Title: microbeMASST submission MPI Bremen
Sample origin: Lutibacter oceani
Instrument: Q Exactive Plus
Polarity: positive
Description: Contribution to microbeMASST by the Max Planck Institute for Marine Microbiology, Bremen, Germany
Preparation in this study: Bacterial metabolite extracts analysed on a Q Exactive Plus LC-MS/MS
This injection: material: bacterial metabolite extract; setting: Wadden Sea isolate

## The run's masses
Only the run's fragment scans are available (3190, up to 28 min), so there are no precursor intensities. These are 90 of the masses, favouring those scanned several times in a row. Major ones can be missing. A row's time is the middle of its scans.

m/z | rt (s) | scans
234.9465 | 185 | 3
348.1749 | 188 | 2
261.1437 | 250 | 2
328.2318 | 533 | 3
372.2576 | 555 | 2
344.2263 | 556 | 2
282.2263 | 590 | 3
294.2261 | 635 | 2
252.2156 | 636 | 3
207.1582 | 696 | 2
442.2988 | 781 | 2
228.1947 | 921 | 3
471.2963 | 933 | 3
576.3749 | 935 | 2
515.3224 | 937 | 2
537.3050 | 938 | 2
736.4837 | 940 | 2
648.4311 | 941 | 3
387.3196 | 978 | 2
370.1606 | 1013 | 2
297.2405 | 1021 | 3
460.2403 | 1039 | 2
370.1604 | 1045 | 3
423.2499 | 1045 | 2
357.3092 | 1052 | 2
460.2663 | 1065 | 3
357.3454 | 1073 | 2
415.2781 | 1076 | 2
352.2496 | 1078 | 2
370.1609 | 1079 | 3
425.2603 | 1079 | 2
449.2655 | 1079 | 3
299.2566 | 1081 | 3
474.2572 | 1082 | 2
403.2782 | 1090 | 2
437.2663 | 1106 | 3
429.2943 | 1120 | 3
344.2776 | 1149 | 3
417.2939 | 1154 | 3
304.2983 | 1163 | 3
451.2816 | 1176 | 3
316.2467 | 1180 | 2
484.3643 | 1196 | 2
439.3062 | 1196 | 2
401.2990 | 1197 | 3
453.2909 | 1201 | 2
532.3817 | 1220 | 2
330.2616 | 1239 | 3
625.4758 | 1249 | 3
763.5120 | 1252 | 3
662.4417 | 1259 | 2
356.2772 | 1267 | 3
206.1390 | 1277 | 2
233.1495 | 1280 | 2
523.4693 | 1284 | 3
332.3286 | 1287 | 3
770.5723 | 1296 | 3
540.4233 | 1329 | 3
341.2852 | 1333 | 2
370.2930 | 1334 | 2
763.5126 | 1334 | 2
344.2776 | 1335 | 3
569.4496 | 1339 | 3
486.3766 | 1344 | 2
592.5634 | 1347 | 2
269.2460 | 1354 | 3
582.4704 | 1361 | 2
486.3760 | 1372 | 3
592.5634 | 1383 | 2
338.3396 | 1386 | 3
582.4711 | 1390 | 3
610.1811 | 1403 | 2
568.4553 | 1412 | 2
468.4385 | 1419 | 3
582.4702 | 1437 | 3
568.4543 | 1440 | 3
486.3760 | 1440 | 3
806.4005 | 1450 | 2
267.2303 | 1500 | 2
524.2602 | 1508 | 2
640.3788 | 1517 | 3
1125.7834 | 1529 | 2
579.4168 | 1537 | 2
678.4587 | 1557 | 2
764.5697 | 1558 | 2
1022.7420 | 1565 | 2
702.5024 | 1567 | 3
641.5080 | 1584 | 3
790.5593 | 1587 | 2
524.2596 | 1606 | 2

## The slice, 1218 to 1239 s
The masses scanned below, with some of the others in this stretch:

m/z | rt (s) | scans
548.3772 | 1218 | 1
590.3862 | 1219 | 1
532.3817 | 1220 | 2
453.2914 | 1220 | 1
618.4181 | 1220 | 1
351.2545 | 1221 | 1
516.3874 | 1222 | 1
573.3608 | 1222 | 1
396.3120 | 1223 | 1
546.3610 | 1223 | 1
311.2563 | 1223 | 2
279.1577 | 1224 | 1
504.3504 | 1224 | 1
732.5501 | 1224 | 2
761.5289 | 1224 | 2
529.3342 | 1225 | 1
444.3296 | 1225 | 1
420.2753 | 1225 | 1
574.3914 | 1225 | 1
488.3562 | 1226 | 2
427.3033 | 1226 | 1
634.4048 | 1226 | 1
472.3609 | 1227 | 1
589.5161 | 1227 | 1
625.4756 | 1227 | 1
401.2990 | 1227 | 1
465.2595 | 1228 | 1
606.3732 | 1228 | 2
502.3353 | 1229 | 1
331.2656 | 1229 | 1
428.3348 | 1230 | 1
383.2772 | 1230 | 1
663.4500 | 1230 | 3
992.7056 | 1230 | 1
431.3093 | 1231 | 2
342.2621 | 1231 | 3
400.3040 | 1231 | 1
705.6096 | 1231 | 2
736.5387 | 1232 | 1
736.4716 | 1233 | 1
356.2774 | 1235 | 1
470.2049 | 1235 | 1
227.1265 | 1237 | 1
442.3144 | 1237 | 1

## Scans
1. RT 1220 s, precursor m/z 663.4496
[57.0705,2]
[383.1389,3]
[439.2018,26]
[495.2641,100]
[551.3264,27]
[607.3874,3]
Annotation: [M+H]+ of Tris(2,4-di-tert-butylphenyl)phosphate (C42H63O4P); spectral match. CC(C)(C)c1ccc(OP(=O)(Oc2ccc(C(C)(C)C)cc2C(C)(C)C)Oc2ccc(C(C)(C)C)cc2C(C)(C)C)c(C(C)(C)C)c1.
Peak assignments:
  383.1389 C22H24O4P+
  439.2018 C26H32O4P+
  495.2641 C30H40O4P+
  551.3264 C34H48O4P+
  607.3874 C38H56O4P+ (loss of C4H8)

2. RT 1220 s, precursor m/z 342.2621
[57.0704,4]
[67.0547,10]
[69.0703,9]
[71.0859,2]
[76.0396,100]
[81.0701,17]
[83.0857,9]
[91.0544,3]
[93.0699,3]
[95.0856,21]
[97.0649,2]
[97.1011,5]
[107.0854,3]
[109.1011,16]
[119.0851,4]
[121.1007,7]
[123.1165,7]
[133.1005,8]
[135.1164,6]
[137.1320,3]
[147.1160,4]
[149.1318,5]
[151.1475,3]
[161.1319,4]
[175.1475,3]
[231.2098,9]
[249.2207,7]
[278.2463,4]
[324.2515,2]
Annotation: Composition C19H36NO4+; not identified further. (p = 1.00). Likely class: Carboxylic acids and derivatives.
Peak assignments:
  57.0704 C4H9+
  67.0547 C5H7+
  69.0703 C5H9+
  76.0396 C2H6NO2+
  81.0701 C6H9+
  83.0857 C6H11+
  95.0856 C7H11+
  97.1011 C7H13+
  109.1011 C8H13+
  119.0851 C9H11+
  121.1007 C9H13+
  123.1165 C9H15+
  133.1005 C10H13+
  135.1164 C10H15+
  147.1160 C11H15+
  149.1318 C11H17+
  231.2098 C17H27+
  249.2207 C17H29O+ (loss of C2H7NO3)
  278.2463 C18H32NO+ (loss of CH2O2 + H2O)

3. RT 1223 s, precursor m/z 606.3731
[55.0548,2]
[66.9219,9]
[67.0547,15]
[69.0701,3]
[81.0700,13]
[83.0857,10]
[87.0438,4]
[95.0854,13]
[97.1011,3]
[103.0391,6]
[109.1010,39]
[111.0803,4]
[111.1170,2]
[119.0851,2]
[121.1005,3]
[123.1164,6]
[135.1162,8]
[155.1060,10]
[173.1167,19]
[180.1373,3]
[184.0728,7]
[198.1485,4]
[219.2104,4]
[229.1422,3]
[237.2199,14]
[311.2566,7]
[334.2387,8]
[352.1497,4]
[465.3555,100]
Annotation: Composition C30H57NO9P+; not identified further. (p = 0.97).
Peak assignments:
  67.0547 C5H7+
  81.0700 C6H9+
  83.0857 C6H11+
  95.0854 C7H11+
  103.0391 C4H7O3+
  109.1010 C8H13+
  123.1164 C9H15+
  135.1162 C10H15+
  155.1060 C9H15O2+
  173.1167 C9H17O3+
  184.0728 C5H15NO4P+
  237.2199 C16H29O+
  311.2566 C19H35O3+
  465.3555 C28H49O5+

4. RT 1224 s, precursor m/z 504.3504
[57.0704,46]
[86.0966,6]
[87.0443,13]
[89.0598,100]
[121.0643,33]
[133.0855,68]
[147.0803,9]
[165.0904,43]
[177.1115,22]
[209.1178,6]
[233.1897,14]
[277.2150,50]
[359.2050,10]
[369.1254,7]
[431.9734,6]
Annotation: C26H50NO8+; most likely C26H46O8 as [M+NH4]+. No structure assigned. (p = 0.99). Likely class: Benzene and substituted derivatives.
Structure candidates for C26H46O8 [M+NH4]+, most likely first:
  CC(C)(C)CC(C)(C)c1ccc(OCCOCCOCCOCCOCCOCCOO)cc1 (in silico) 13%
  not listed 87%
Peak assignments:
  57.0704 C4H9+
  87.0443 C4H7O2+
  89.0598 C4H9O2+
  121.0643 C8H9O+
  133.0855 C6H13O3+
  147.0803 C10H11O+
  165.0904 C10H13O2+
  177.1115 C8H17O4+
  209.1178 C12H17O3+
  233.1897 C16H25O+
  277.2150 C18H29O2+
  359.2050 C18H31O7+

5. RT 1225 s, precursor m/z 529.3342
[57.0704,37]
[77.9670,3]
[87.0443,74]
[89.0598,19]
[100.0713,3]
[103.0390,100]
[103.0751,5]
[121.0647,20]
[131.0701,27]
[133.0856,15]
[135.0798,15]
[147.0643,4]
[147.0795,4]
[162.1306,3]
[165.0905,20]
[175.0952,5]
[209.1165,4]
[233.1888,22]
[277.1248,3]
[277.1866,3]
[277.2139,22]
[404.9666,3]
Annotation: Composition C28H49O9+; not identified further. (p = 0.99).
Peak assignments:
  57.0704 C4H9+
  87.0443 C4H7O2+
  89.0598 C4H9O2+
  103.0390 C4H7O3+
  103.0751 C5H11O2+
  121.0647 C8H9O+
  131.0701 C6H11O3+
  133.0856 C6H13O3+
  135.0798 C9H11O+
  165.0905 C10H13O2+
  233.1888 C16H25O+

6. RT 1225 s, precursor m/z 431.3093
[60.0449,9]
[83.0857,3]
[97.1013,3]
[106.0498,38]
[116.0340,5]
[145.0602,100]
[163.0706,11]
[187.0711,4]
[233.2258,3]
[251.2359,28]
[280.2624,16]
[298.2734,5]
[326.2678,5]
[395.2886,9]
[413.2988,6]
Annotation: C22H43N2O6+; most likely C22H42N2O6 as [M+H]+. No structure assigned. (p = 0.99). Likely class: Carboxylic acids and derivatives.
Peak assignments:
  60.0449 C2H6NO+
  106.0498 C3H8NO3+
  116.0340 C4H6NO3+
  145.0602 C5H9N2O3+
  163.0706 C5H11N2O4+
  251.2359 C17H31O+
  280.2624 C18H34NO+
  298.2734 C18H36NO2+
  326.2678 C19H36NO3+
  395.2886 C22H39N2O4+ (loss of 2 H2O)
  413.2988 C22H41N2O5+ (loss of H2O)

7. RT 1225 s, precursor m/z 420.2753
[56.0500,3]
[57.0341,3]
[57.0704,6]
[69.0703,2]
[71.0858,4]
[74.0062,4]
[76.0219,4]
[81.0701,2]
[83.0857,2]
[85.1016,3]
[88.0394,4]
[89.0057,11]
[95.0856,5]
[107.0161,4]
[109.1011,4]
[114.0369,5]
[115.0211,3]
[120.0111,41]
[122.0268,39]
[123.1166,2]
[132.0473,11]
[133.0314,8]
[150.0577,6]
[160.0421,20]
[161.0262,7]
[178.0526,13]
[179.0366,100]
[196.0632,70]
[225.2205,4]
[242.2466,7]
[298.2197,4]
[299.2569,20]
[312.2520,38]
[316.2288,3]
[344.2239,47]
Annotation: C21H42NO5S+; most likely C21H41NO5S as [M+H]+. No structure assigned. (p = 0.93).
Structure candidates for C21H41NO5S [M+H]+, most likely first:
  CCCCCCCCCCCCCCC(=O)NC(CSCC(O)CO)C(=O)O (in silico) 23%
  not listed 77%
Peak assignments:
  57.0704 C4H9+
  71.0858 C5H11+
  76.0219 C2H6NS+
  89.0057 C3H5OS+
  95.0856 C7H11+
  114.0369 C5H8NS+
  120.0111 C3H6NO2S+
  122.0268 C3H8NO2S+
  132.0473 C5H10NOS+
  133.0314 C5H9O2S+
  150.0577 C5H12NO2S+
  160.0421 C6H10NO2S+
  161.0262 C6H9O3S+
  178.0526 C6H12NO3S+
  179.0366 C6H11O4S+
  196.0632 C6H14NO4S+
  242.2466 C15H32NO+
  299.2569 C18H35O3+
  312.2520 C18H34NO3+
  344.2239 C18H34NO3S+ (loss of C3H8O2)

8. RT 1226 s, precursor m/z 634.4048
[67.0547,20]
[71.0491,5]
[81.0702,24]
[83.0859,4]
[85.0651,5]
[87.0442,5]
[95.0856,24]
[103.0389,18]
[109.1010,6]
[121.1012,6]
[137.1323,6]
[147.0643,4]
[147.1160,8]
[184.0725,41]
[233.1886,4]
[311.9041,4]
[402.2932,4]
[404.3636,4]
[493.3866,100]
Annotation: Composition C32H61NO9P+; not identified further. (p = 0.96). Likely class: Glycerophospholipids.
Peak assignments:
  67.0547 C5H7+
  71.0491 C4H7O+
  81.0702 C6H9+
  85.0651 C5H9O+
  87.0442 C4H7O2+
  95.0856 C7H11+
  103.0389 C4H7O3+
  109.1010 C8H13+
  121.1012 C9H13+
  137.1323 C10H17+
  147.1160 C11H15+
  184.0725 C5H15NO4P+
  233.1886 C16H25O+
  493.3866 C30H53O5+

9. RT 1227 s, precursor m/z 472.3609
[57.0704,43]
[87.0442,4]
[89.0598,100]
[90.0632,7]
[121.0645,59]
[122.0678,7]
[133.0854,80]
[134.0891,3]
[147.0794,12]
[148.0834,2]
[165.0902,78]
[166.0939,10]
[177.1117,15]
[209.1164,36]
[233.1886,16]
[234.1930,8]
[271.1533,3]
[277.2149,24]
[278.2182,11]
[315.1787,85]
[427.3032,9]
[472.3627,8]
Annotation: C26H50NO6+; most likely C26H46O6 as [M+NH4]+. No structure assigned. (p = 0.99). Likely class: Benzene and substituted derivatives.
Structure candidates for C26H46O6 [M+NH4]+, most likely first:
  CCOCCOCCOCCOCCOCCOc1ccc(C(C)(C)CC(C)(C)C)cc1 50%
  not listed 50%
Peak assignments:
  57.0704 C4H9+
  121.0645 C8H9O+
  147.0794 C10H11O+
  165.0902 C10H13O2+
  209.1164 C12H17O3+
  233.1886 C16H25O+
  315.1787 C16H27O6+
  427.3032 C24H43O6+ (loss of C2H7N)
  472.3627 C26H50NO6+ (precursor)

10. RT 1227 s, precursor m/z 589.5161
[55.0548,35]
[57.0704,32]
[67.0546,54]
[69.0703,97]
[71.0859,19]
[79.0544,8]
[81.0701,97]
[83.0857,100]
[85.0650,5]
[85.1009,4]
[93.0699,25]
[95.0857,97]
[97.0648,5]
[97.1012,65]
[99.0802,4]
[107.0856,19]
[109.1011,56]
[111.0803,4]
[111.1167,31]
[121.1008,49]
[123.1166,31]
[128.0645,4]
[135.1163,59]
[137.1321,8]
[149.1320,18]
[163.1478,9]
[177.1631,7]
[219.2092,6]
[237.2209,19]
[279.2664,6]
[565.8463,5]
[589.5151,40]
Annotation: Composition C38H69O4+; not identified further. (p = 0.99).
Peak assignments:
  55.0548 C4H7+
  57.0704 C4H9+
  67.0546 C5H7+
  69.0703 C5H9+
  71.0859 C5H11+
  79.0544 C6H7+
  81.0701 C6H9+
  83.0857 C6H11+
  85.0650 C5H9O+
  93.0699 C7H9+
  95.0857 C7H11+
  97.0648 C6H9O+
  97.1012 C7H13+
  99.0802 C6H11O+
  107.0856 C8H11+
  109.1011 C8H13+
  111.0803 C7H11O+
  111.1167 C8H15+
  121.1008 C9H13+
  123.1166 C9H15+
  135.1163 C10H15+
  137.1321 C10H17+
  149.1320 C11H17+
  163.1478 C12H19+
  177.1631 C13H21+
  237.2209 C16H29O+
  589.5151 C38H69O4+ (precursor)

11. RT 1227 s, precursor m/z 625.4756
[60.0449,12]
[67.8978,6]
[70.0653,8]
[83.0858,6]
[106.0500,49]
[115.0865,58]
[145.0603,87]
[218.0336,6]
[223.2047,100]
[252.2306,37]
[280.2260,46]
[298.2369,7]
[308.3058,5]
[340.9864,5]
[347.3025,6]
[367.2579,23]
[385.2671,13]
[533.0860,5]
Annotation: C35H65N2O7+; most likely C35H64N2O7 as [M+H]+. No structure assigned. (p = 0.97).
Structure candidates for C35H64N2O7 [M+H]+, most likely first:
  CCCCCC=CCCCCCCCC(=O)OC(CCCCCCC)CCCCCCC(=O)NCC(=O)NC(CO)C(=O)O 18%
  CC(C)CCCCCCCC=CCCC(=O)OC(CCCCCCCCCC(C)C)CC(=O)NCC(=O)NC(CO)C(=O)O (in silico) 9%
  not listed 73%
Peak assignments:
  60.0449 C2H6NO+
  70.0653 C4H8N+
  83.0858 C6H11+
  106.0500 C3H8NO3+
  115.0865 C5H11N2O+
  145.0603 C5H9N2O3+
  223.2047 C15H27O+
  280.2260 C17H30NO2+
  298.2369 C17H32NO3+
  367.2579 C20H35N2O4+

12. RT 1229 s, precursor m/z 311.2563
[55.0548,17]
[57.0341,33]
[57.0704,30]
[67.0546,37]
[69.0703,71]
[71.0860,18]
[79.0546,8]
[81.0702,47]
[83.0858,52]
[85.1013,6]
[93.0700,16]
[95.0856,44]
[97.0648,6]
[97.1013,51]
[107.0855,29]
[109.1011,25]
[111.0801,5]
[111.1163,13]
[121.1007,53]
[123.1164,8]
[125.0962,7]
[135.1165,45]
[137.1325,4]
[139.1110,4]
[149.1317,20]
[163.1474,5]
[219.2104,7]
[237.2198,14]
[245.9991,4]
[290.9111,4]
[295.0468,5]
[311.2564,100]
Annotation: Composition C19H35O3+; not identified further. May be an in-source fragment. (p = 1.00).
Peak assignments:
  55.0548 C4H7+
  57.0341 C3H5O+
  57.0704 C4H9+
  67.0546 C5H7+
  69.0703 C5H9+
  71.0860 C5H11+
  79.0546 C6H7+
  81.0702 C6H9+
  83.0858 C6H11+
  85.1013 C6H13+
  93.0700 C7H9+
  95.0856 C7H11+
  97.0648 C6H9O+
  97.1013 C7H13+
  107.0855 C8H11+
  109.1011 C8H13+
  111.0801 C7H11O+
  111.1163 C8H15+
  121.1007 C9H13+
  123.1164 C9H15+
  125.0962 C8H13O+
  135.1165 C10H15+
  137.1325 C10H17+
  139.1110 C9H15O+
  149.1317 C11H17+
  163.1474 C12H19+
  219.2104 C16H27+ (loss of C3H8O3)
  311.2564 C19H35O3+ (precursor)

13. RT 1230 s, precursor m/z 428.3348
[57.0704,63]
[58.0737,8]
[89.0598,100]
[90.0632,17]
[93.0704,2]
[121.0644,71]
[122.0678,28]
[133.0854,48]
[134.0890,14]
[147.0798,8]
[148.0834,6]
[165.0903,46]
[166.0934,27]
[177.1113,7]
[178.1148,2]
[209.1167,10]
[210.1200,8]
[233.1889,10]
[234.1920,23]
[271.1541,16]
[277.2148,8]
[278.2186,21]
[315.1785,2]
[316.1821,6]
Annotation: C24H46NO5+; most likely C24H42O5 as [M+NH4]+. No structure assigned. (p = 0.99).
Structure candidates for C24H42O5 [M+NH4]+, most likely first:
  CCOCCOCCOCCOCCOc1ccc(C(C)(C)CC(C)(C)C)cc1 16%
  not listed 84%
Peak assignments:
  57.0704 C4H9+
  121.0644 C8H9O+
  147.0798 C10H11O+
  165.0903 C10H13O2+
  209.1167 C12H17O3+
  233.1889 C16H25O+
  271.1541 C14H23O5+

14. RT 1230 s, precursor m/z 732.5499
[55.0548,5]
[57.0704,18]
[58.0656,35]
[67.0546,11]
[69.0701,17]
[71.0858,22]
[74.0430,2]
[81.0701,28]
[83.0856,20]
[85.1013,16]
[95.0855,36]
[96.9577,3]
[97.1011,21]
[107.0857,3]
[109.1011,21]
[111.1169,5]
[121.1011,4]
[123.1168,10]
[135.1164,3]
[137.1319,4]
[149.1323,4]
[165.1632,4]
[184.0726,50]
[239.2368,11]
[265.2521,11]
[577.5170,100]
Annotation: C40H79NO8P+; most likely C40H78NO8P as [M+H]+. No structure assigned. (p = 0.99).
Structure candidates for C40H78NO8P [M+H]+, most likely first:
  PE-NMe(18:0/16:1(9Z)), CCCCCCC=CCCCCCCCC(=O)OC(COC(=O)CCCCCCCCCCCCCCCCC)COP(=O)(O)OCCNC 19%
  PE-NMe(16:1(9Z)/18:0), CCCCCCC=CCCCCCCCC(=O)OCC(COP(=O)(O)OCCNC)OC(=O)CCCCCCCCCCCCCCCCC 16%
  not listed 65%
Peak assignments:
  55.0548 C4H7+
  57.0704 C4H9+
  58.0656 C3H8N+
  67.0546 C5H7+
  69.0701 C5H9+
  71.0858 C5H11+
  81.0701 C6H9+
  83.0856 C6H11+
  85.1013 C6H13+
  95.0855 C7H11+
  97.1011 C7H13+
  109.1011 C8H13+
  111.1169 C8H15+
  123.1168 C9H15+
  149.1323 C11H17+
  165.1632 C12H21+
  184.0726 C5H15NO4P+
  239.2368 C16H31O+
  265.2521 C18H33O+
  577.5170 C37H69O4+

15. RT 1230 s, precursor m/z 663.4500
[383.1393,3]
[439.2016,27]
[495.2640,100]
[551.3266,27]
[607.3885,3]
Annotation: Tris(2,4-di-tert-butylphenyl)phosphate, C42H63O4P, [M+H]+, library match (level 2). SMILES CC(C)(C)c1ccc(OP(=O)(Oc2ccc(C(C)(C)C)cc2C(C)(C)C)Oc2ccc(C(C)(C)C)cc2C(C)(C)C)c(C(C)(C)C)c1.
Peak assignments:
  383.1393 C22H24O4P+
  439.2016 C26H32O4P+
  495.2640 C30H40O4P+
  551.3266 C34H48O4P+
  607.3885 C38H56O4P+ (loss of C4H8)

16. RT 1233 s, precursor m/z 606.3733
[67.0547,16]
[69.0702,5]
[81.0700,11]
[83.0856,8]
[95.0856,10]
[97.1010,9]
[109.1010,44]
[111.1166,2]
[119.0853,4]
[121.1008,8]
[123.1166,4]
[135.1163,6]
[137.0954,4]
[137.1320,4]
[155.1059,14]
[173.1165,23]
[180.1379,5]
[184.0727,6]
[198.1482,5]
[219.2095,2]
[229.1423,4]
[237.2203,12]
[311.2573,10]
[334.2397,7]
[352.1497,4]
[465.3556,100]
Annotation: Composition C30H57NO9P+; not identified further. (p = 0.97).
Peak assignments:
  67.0547 C5H7+
  69.0702 C5H9+
  81.0700 C6H9+
  83.0856 C6H11+
  95.0856 C7H11+
  97.1010 C7H13+
  109.1010 C8H13+
  121.1008 C9H13+
  135.1163 C10H15+
  137.0954 C9H13O+
  155.1059 C9H15O2+
  173.1165 C9H17O3+
  180.1379 C11H18NO+
  184.0727 C5H15NO4P+
  198.1482 C11H20NO2+
  229.1423 C12H21O4+
  237.2203 C16H29O+
  311.2573 C19H35O3+
  465.3556 C28H49O5+

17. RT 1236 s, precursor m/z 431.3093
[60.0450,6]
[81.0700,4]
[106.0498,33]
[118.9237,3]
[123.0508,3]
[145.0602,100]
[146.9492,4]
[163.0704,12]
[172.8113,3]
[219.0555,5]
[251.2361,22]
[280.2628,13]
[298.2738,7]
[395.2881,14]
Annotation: C22H43N2O6+; most likely C22H42N2O6 as [M+H]+. No structure assigned. (p = 0.99).
Peak assignments:
  60.0450 C2H6NO+
  106.0498 C3H8NO3+
  145.0602 C5H9N2O3+
  163.0704 C5H11N2O4+
  251.2361 C17H31O+
  280.2628 C18H34NO+
  298.2738 C18H36NO2+
  395.2881 C22H39N2O4+ (loss of 2 H2O)

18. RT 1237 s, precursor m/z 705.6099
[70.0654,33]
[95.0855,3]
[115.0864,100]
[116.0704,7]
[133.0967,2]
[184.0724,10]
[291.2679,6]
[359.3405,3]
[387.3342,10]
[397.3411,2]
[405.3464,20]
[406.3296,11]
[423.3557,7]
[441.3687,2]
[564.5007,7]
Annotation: C43H81N2O5+; most likely C43H80N2O5 as [M+H]+. No structure assigned. (p = 0.94). Likely class: Carboxylic acids and derivatives.
Structure candidates for C43H80N2O5 [M+H]+, most likely first:
  CCCCCCCCC=CCCCCCCCC(=O)OC(CCCCCCCC=CCCCCCCCC)CC(=O)NC(CCCN)C(=O)O (in silico) 19%
  CCCCCCCCC=CCCCCCCCC(=O)OC(C=CCCCCCCCC)CCCCCCCCC(=O)NC(CCCN)C(=O)O 6%
  not listed 75%
Peak assignments:
  70.0654 C4H8N+
  115.0864 C5H11N2O+
  116.0704 C5H10NO2+
  291.2679 C20H35O+
  405.3464 C25H45N2O2+
  406.3296 C25H44NO3+
  423.3557 C25H47N2O3+

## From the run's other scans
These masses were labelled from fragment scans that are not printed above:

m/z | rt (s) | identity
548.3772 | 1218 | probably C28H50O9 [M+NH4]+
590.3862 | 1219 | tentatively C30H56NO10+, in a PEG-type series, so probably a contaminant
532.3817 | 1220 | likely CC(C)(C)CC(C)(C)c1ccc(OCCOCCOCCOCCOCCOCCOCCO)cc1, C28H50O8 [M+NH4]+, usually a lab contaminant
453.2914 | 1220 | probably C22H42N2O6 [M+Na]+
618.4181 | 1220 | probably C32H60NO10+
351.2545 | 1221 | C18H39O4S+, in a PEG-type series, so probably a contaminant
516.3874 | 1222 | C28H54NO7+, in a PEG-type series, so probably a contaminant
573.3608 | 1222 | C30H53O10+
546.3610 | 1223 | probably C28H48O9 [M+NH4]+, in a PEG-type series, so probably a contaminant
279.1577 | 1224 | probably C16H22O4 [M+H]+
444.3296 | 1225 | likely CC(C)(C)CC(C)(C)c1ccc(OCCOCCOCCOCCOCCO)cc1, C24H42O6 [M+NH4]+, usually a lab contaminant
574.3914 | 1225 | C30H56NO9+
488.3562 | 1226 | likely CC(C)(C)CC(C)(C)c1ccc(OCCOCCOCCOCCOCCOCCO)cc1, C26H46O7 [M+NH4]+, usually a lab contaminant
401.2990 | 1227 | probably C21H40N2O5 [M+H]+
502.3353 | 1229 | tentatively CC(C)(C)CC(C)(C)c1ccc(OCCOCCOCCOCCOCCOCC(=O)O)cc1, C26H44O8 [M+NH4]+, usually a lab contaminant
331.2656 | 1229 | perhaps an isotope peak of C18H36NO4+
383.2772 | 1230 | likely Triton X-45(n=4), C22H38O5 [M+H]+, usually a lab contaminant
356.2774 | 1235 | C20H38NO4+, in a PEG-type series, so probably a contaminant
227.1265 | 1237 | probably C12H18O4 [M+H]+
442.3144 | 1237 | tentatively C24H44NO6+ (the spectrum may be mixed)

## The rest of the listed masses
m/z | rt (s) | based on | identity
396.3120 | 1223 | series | probably a PEG-type polymer or detergent, in a series with steps of C2H4O
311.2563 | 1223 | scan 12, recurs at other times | C19H35O3+ (perhaps background, or a peak's tail)
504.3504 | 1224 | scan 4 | probably C26H46O8 [M+NH4]+
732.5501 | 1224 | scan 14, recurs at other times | probably C40H78NO8P [M+H]+ (perhaps background, or a peak's tail)
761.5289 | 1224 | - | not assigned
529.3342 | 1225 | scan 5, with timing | probably [M+H]+ of the molecule that gives 546.3610 (C28H48O9), in a PEG-type series, so probably a contaminant
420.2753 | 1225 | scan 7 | probably C21H41NO5S [M+H]+
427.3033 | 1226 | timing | probably [M+H]+ of the molecule that gives 444.3296 (likely CC(C)(C)CC(C)(C)c1ccc(OCCOCCOCCOCCOCCO)cc1), usually a lab contaminant
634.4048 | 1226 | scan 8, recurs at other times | C32H61NO9P+ (perhaps background, or a peak's tail)
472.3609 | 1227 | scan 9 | probably C26H46O6 [M+NH4]+, in a PEG-type series, so probably a contaminant
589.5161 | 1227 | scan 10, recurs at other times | C38H69O4+ (perhaps background, or a peak's tail)
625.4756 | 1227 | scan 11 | probably C35H64N2O7 [M+H]+
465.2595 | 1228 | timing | probably [M+K]+ of the molecule that gives 444.3296 (likely CC(C)(C)CC(C)(C)c1ccc(OCCOCCOCCOCCOCCO)cc1), usually a lab contaminant
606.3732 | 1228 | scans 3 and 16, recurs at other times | C30H57NO9P+ (perhaps background, or a peak's tail)
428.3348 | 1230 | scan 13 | probably C24H42O5 [M+NH4]+, in a PEG-type series, so probably a contaminant
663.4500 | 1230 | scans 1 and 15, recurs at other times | putatively Tris(2,4-di-tert-butylphenyl)phosphate, C42H63O4P [M+H]+, usually a lab contaminant (perhaps background, or a peak's tail)
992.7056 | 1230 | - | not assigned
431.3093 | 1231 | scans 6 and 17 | probably C22H42N2O6 [M+H]+
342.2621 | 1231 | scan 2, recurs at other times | C19H36NO4+ (perhaps background, or a peak's tail)
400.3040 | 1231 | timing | probably [M+NH4]+ of the molecule that gives 383.2772 (likely Triton X-45(n=4)), usually a lab contaminant
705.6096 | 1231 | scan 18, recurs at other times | probably C43H80N2O5 [M+H]+ (perhaps background, or a peak's tail)
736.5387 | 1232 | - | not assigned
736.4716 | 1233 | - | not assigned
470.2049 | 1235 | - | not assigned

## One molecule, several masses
- At 1223 s, 2 masses probably come from one molecule, C28H48O9, in a PEG-type series, so probably a contaminant: 546.3610 [M+NH4]+ and 529.3342 [M+H]+.
- At 1225 s, 3 masses probably come from one molecule, likely CC(C)(C)CC(C)(C)c1ccc(OCCOCCOCCOCCOCCO)cc1 (C24H42O6), usually a lab contaminant: 444.3296 [M+NH4]+, 427.3033 [M+H]+ and 465.2595 [M+K]+.
- At 1230 s, 2 masses probably come from one molecule, likely Triton X-45(n=4) (C22H38O5), usually a lab contaminant: 383.2772 [M+H]+ and 400.3040 [M+NH4]+.